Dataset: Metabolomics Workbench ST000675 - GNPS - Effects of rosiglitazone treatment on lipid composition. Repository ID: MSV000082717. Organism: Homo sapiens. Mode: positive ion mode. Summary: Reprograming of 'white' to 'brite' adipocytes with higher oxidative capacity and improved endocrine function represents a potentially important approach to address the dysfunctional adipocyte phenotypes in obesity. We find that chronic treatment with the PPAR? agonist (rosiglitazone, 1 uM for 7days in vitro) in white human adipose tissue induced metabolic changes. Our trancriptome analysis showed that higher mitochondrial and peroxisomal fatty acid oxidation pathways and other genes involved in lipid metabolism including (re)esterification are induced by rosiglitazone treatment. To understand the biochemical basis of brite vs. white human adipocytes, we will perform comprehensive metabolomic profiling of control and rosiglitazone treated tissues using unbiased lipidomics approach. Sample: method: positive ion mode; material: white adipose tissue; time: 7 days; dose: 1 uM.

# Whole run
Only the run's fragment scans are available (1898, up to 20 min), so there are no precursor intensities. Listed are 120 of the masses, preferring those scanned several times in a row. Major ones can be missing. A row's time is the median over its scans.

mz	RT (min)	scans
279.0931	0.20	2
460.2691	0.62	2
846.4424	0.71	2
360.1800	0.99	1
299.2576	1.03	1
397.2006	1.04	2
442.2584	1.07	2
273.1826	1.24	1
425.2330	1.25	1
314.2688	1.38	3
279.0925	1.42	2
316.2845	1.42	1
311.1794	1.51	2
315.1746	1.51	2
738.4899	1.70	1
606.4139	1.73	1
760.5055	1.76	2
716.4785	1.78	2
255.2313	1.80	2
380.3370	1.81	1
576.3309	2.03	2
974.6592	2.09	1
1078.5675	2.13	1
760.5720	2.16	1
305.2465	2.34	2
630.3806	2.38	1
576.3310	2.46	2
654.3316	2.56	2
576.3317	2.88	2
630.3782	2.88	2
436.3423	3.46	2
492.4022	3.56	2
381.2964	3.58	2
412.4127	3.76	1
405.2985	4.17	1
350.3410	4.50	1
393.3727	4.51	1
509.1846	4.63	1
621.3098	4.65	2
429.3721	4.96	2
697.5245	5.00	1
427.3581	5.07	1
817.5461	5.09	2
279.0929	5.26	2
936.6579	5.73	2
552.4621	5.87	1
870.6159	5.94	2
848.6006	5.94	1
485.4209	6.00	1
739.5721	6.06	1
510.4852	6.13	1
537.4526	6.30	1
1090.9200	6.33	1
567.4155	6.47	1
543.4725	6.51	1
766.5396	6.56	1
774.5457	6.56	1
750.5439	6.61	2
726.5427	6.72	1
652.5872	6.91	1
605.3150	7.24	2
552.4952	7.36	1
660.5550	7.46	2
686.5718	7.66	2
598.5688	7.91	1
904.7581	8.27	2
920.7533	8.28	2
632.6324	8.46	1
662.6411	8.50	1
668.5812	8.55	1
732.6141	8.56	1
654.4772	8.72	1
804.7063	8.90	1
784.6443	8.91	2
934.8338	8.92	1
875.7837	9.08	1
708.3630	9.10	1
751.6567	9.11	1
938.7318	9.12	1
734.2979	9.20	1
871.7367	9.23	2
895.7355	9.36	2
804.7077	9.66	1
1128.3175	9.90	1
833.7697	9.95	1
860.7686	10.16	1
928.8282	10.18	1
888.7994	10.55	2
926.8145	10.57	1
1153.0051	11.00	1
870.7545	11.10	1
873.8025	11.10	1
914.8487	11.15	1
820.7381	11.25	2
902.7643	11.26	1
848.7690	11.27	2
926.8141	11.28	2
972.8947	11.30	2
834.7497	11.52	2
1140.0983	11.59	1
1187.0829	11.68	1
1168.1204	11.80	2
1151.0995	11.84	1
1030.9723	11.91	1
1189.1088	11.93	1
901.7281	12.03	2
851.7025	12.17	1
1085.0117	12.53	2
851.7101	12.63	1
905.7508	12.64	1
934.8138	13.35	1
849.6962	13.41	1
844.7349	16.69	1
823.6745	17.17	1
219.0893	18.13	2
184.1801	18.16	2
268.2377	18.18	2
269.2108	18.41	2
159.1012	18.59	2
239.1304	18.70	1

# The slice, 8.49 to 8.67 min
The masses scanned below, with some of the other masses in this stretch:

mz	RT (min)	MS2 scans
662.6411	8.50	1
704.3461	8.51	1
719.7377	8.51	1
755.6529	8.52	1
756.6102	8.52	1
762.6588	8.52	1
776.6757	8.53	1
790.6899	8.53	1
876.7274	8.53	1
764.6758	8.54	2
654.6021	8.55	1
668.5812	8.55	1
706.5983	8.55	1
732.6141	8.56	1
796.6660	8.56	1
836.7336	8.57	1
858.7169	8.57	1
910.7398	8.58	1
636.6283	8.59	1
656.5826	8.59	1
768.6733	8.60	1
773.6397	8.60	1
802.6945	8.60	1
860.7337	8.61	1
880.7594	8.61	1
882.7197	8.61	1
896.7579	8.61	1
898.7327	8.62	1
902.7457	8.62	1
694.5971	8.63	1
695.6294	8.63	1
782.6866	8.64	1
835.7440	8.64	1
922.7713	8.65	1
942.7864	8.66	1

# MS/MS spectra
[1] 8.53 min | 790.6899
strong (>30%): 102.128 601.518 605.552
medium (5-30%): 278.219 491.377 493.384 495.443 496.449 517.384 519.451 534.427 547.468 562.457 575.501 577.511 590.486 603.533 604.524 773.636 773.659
Best ion formula, uncertain: C49H92NO6+.
Annotated peaks:
491.377 = C30H51O5+
495.443 = C31H59O4+
534.427 = C33H58O5+•
575.501 = C37H67O4+
601.518 = C39H69O4+
603.533 = C39H71O4+
605.552 = C39H73O4+

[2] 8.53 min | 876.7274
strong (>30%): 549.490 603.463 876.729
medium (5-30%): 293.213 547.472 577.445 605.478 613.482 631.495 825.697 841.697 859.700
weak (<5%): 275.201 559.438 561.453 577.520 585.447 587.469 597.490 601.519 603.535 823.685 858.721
Best ion formula, uncertain: C53H98NO8+.
Annotated peaks:
275.201 = C18H27O2+
293.213 = C18H29O3+
547.472 = C35H63O4+
549.490 = C35H65O4+
559.438 = C35H59O5+
561.453 = C35H61O5+
577.445 = C35H61O6+
577.520 = C37H69O4+
587.469 = C37H63O5+
601.519 = C39H69O4+
603.463 = C37H63O6+
603.535 = C39H71O4+
605.478 = C37H65O6+
631.495 = C39H67O6+
823.685 = C53H91O6+ loss of 2 H2O + NH3
841.697 = C53H93O7+ loss of H2O + NH3
858.721 = C53H96NO7+ loss of H2O
859.700 = C53H95O8+ loss of NH3
876.729 = C53H98NO8+ precursor

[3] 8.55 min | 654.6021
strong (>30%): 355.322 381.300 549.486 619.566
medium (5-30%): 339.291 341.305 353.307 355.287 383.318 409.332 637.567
Lipid: DG 18:1_19:0 (C40H76O5, [M+NH4]+).
Annotated peaks:
339.291 = C21H39O3+
341.305 = C21H41O3+
355.322 = C22H43O3+
383.318 = C23H43O4+
619.566 = C40H75O4+ loss of H2O + NH3

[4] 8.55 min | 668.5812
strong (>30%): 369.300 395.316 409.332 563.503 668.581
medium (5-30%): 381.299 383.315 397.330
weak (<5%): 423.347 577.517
Best ion formula, uncertain: C40H78NO6+.
Annotated peaks:
369.300 = C22H41O4+
381.299 = C23H41O4+
383.315 = C23H43O4+
395.316 = C24H43O4+
397.330 = C24H45O4+
409.332 = C25H45O4+
423.347 = C26H47O4+
563.503 = C36H67O4+
577.517 = C37H69O4+ loss of C3H9NO2
668.581 = C40H78NO6+ precursor

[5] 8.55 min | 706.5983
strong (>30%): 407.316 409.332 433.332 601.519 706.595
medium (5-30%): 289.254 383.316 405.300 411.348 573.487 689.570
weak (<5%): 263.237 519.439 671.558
[M+NH4]+ of TG 40:3, C43H76O6 (rule-based lipid annotation).
Annotated peaks:
263.237 = C18H31O+
289.254 = C20H33O+
383.316 = C23H43O4+
405.300 = C25H41O4+
407.316 = C25H43O4+
409.332 = C25H45O4+
411.348 = C25H47O4+
433.332 = C27H45O4+
519.439 = C33H59O4+
573.487 = C37H65O4+
601.519 = C39H69O4+
671.558 = C43H75O5+ loss of H2O + NH3
689.570 = C43H77O6+ loss of NH3
706.595 = C43H80NO6+ precursor

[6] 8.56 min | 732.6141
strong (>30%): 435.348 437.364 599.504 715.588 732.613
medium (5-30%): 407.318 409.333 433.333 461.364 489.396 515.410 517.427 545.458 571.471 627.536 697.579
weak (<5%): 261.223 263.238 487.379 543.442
Lipid: TG 42:4 (C45H78O6, [M+NH4]+).
Annotated peaks:
261.223 = C18H29O+
263.238 = C18H31O+
407.318 = C25H43O4+
409.333 = C25H45O4+
433.333 = C27H45O4+
435.348 = C27H47O4+
437.364 = C27H49O4+
461.364 = C29H49O4+
487.379 = C31H51O4+
489.396 = C31H53O4+
515.410 = C33H55O4+
517.427 = C33H57O4+
543.442 = C35H59O4+
545.458 = C35H61O4+
571.471 = C37H63O4+
599.504 = C39H67O4+
627.536 = C41H71O4+
697.579 = C45H77O5+ loss of H2O + NH3
715.588 = C45H79O6+ loss of NH3
732.613 = C45H82NO6+ precursor

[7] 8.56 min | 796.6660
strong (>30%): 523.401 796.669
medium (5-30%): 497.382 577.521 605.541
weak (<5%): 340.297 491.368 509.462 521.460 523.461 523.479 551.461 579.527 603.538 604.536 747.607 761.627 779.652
Composition C47H90NO8+; not identified further.
Annotated peaks:
497.382 = C29H53O6+
521.460 = C33H61O4+
523.401 = C31H55O6+
577.521 = C37H69O4+
603.538 = C39H71O4+
605.541 = C38H71NO4+•
761.627 = C47H85O7+ loss of H2O + NH3
796.669 = C47H90NO8+ precursor

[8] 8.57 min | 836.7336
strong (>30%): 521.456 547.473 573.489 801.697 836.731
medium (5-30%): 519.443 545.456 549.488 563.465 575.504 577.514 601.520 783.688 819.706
Best ion formula, uncertain: C51H98NO7+.
Annotated peaks:
519.443 = C33H59O4+
521.456 = C33H61O4+
547.473 = C35H63O4+
549.488 = C35H65O4+
563.465 = C35H63O5+
575.504 = C37H67O4+
783.688 = C51H91O5+ loss of 2 H2O + NH3
801.697 = C51H93O6+ loss of H2O + NH3
819.706 = C51H95O7+ loss of NH3
836.731 = C51H98NO7+ precursor

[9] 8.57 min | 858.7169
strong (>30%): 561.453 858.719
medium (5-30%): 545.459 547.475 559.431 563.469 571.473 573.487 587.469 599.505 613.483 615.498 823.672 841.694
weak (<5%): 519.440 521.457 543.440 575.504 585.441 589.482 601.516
Best ion formula, uncertain: C53H96NO7+. Likely class: Glycerolipids.
Annotated peaks:
519.440 = C33H59O4+
521.457 = C33H61O4+
543.440 = C35H59O4+
545.459 = C35H61O4+
547.475 = C35H63O4+
561.453 = C35H61O5+
563.469 = C35H63O5+
571.473 = C37H63O4+
573.487 = C37H65O4+
575.504 = C37H67O4+
587.469 = C37H63O5+
589.482 = C37H65O5+
599.505 = C39H67O4+
601.516 = C39H69O4+
613.483 = C39H65O5+
615.498 = C39H67O5+
841.694 = C53H93O7+ loss of NH3
858.719 = C53H96NO7+ precursor

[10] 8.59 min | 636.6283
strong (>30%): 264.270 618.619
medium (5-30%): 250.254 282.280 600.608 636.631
Lipid: Cer 41:1;O2 (C41H81NO3, [M+H]+).
Annotated peaks:
250.254 = C17H32N+
264.270 = C18H34N+
282.280 = C18H36NO+
600.608 = C41H78NO+ loss of 2 H2O
618.619 = C41H80NO2+ loss of H2O
636.631 = C41H82NO3+ precursor

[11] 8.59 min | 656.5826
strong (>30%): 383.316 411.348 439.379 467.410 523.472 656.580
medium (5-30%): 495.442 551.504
triacylglycerol; TG 36:0; C39H74O6; [M+NH4]+.
Annotated peaks:
383.316 = C23H43O4+
411.348 = C25H47O4+
439.379 = C27H51O4+
467.410 = C29H55O4+
495.442 = C31H59O4+
523.472 = C33H63O4+
551.504 = C35H67O4+
656.580 = C39H78NO6+ precursor

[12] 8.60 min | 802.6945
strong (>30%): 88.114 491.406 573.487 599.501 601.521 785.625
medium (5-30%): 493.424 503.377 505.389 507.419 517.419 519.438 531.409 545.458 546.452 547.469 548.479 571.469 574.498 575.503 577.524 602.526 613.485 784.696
Composition C50H92NO6+; not identified further.
Annotated peaks:
493.424 = C31H57O4+
503.377 = C31H51O5+
505.389 = C31H53O5+
519.438 = C33H59O4+
545.458 = C35H61O4+
546.452 = C34H60NO4+
547.469 = C35H63O4+
571.469 = C37H63O4+
573.487 = C37H65O4+
574.498 = C37H66O4+•
575.503 = C37H67O4+
599.501 = C39H67O4+
601.521 = C39H69O4+

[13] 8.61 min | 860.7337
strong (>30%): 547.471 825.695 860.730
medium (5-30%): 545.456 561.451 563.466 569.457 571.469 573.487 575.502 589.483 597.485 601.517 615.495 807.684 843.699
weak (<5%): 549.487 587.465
Best ion formula, uncertain: C53H98NO7+.
Annotated peaks:
545.456 = C35H61O4+
547.471 = C35H63O4+
549.487 = C35H65O4+
561.451 = C35H61O5+
563.466 = C35H63O5+
571.469 = C37H63O4+
573.487 = C37H65O4+
575.502 = C37H67O4+
587.465 = C37H63O5+
589.483 = C37H65O5+
601.517 = C39H69O4+
615.495 = C39H67O5+
807.684 = C53H91O5+ loss of 2 H2O + NH3
825.695 = C53H93O6+ loss of H2O + NH3
860.730 = C53H98NO7+ precursor

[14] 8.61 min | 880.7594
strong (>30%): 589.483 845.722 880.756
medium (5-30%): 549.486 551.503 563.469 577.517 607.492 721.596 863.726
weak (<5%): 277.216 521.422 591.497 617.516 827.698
Composition C53H102NO8+; not identified further.
Annotated peaks:
277.216 = C18H29O2+
521.422 = C32H57O5+
549.486 = C35H65O4+
551.503 = C35H67O4+
563.469 = C35H63O5+
577.517 = C37H69O4+
591.497 = C37H67O5+
607.492 = C37H67O6+
721.596 = C44H81O7+
845.722 = C53H97O7+ loss of H2O + NH3
880.756 = C53H102NO8+ precursor

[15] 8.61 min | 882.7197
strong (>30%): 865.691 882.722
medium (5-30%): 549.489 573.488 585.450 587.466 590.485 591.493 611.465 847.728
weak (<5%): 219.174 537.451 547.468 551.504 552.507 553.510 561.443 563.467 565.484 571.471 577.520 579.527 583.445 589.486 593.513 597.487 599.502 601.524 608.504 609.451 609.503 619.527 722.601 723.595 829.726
Composition C53H97NNaO7+; not identified further. Another ion of the same compound would help confirm this.
Annotated peaks:
547.468 = C33H64NaO4+
589.486 = C37H65O5+
591.493 = C35H68NaO5+
608.504 = C38H67NNaO3+
609.451 = C37H62NaO5+
611.465 = C37H64NaO5+
723.595 = C45H80NaO5+
829.726 = C53H97O6+ loss of NNaO
865.691 = C53H94NaO7+ loss of NH3
882.722 = C53H97NNaO7+ precursor

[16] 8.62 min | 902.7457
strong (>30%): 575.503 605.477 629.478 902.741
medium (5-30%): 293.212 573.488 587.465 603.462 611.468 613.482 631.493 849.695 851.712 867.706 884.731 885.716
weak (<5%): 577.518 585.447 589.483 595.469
Best ion formula, uncertain: C55H100NO8+.
Annotated peaks:
293.212 = C18H29O3+
573.488 = C37H65O4+
575.503 = C37H67O4+
577.518 = C37H69O4+
587.465 = C37H63O5+
589.483 = C37H65O5+
603.462 = C37H63O6+
605.477 = C37H65O6+
613.482 = C39H65O5+
629.478 = C39H65O6+
631.493 = C39H67O6+
849.695 = C55H93O6+ loss of 2 H2O + NH3
867.706 = C55H95O7+ loss of H2O + NH3
884.731 = C55H98NO7+ loss of H2O
885.716 = C55H97O8+ loss of NH3
902.741 = C55H100NO8+ precursor

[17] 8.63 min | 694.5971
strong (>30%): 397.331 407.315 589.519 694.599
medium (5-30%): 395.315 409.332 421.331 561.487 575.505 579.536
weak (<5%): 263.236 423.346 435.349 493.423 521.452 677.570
triacylglycerol; TG 39:2; C42H76O6; [M+NH4]+.
Annotated peaks:
263.236 = C18H31O+
395.315 = C24H43O4+
397.331 = C24H45O4+
407.315 = C25H43O4+
409.332 = C25H45O4+
421.331 = C26H45O4+
423.346 = C26H47O4+
435.349 = C27H47O4+
493.423 = C31H57O4+
561.487 = C36H65O4+
575.505 = C37H67O4+
579.536 = C37H71O4+
589.519 = C38H69O4+
677.570 = C42H77O6+ loss of NH3
694.599 = C42H80NO6+ precursor

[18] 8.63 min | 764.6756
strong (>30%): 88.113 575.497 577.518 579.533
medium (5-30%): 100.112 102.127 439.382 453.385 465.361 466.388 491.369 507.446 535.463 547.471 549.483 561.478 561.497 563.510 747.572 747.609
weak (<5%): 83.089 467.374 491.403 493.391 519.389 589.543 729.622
Best ion formula, uncertain: C47H90NO6+.
Annotated peaks:
466.388 = C28H52NO4+
467.374 = C28H51O5+
493.391 = C30H53O5+
547.471 = C35H63O4+
577.518 = C37H69O4+
579.533 = C37H71O4+

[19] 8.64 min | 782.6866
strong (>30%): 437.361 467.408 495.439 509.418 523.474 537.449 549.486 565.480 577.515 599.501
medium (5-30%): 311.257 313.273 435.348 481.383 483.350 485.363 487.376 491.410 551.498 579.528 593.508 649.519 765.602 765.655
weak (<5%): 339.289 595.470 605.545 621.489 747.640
Best ion formula, uncertain: C47H92NO7+.
Annotated peaks:
311.257 = C19H35O3+
313.273 = C19H37O3+
339.289 = C21H39O3+
437.361 = C27H49O4+
467.408 = C29H55O4+
495.439 = C31H59O4+
509.418 = C31H57O5+
523.474 = C33H63O4+
537.449 = C33H61O5+
549.486 = C35H65O4+
565.480 = C35H65O5+

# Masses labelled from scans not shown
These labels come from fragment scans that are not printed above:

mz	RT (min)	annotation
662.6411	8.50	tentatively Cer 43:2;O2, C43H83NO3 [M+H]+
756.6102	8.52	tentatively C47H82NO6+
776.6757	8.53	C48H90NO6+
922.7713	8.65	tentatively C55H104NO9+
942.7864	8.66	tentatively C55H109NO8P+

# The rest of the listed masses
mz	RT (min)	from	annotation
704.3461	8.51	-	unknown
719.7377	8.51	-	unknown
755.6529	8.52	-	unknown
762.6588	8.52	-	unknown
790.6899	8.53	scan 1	tentatively C49H92NO6+
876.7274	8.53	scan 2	tentatively C53H98NO8+
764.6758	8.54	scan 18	tentatively C47H90NO6+
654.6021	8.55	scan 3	DG 18:1_19:0, C40H76O5 [M+NH4]+
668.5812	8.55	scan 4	tentatively C40H78NO6+
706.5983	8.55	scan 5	TG 40:3, C43H76O6 [M+NH4]+
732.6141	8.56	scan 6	TG 42:4, C45H78O6 [M+NH4]+
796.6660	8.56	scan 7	C47H90NO8+
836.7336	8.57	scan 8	tentatively C51H98NO7+
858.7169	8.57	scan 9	tentatively C53H96NO7+
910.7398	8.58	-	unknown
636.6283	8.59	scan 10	Cer 41:1;O2, C41H81NO3 [M+H]+
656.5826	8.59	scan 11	TG 36:0, C39H74O6 [M+NH4]+
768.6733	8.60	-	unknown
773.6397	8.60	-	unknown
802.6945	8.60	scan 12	C50H92NO6+
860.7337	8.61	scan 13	tentatively C53H98NO7+
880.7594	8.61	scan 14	C53H102NO8+
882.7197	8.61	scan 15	probably C53H97NNaO7+
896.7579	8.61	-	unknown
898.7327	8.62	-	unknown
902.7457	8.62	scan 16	tentatively C55H100NO8+
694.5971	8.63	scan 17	TG 39:2, C42H76O6 [M+NH4]+
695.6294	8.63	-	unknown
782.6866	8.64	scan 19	tentatively C47H92NO7+
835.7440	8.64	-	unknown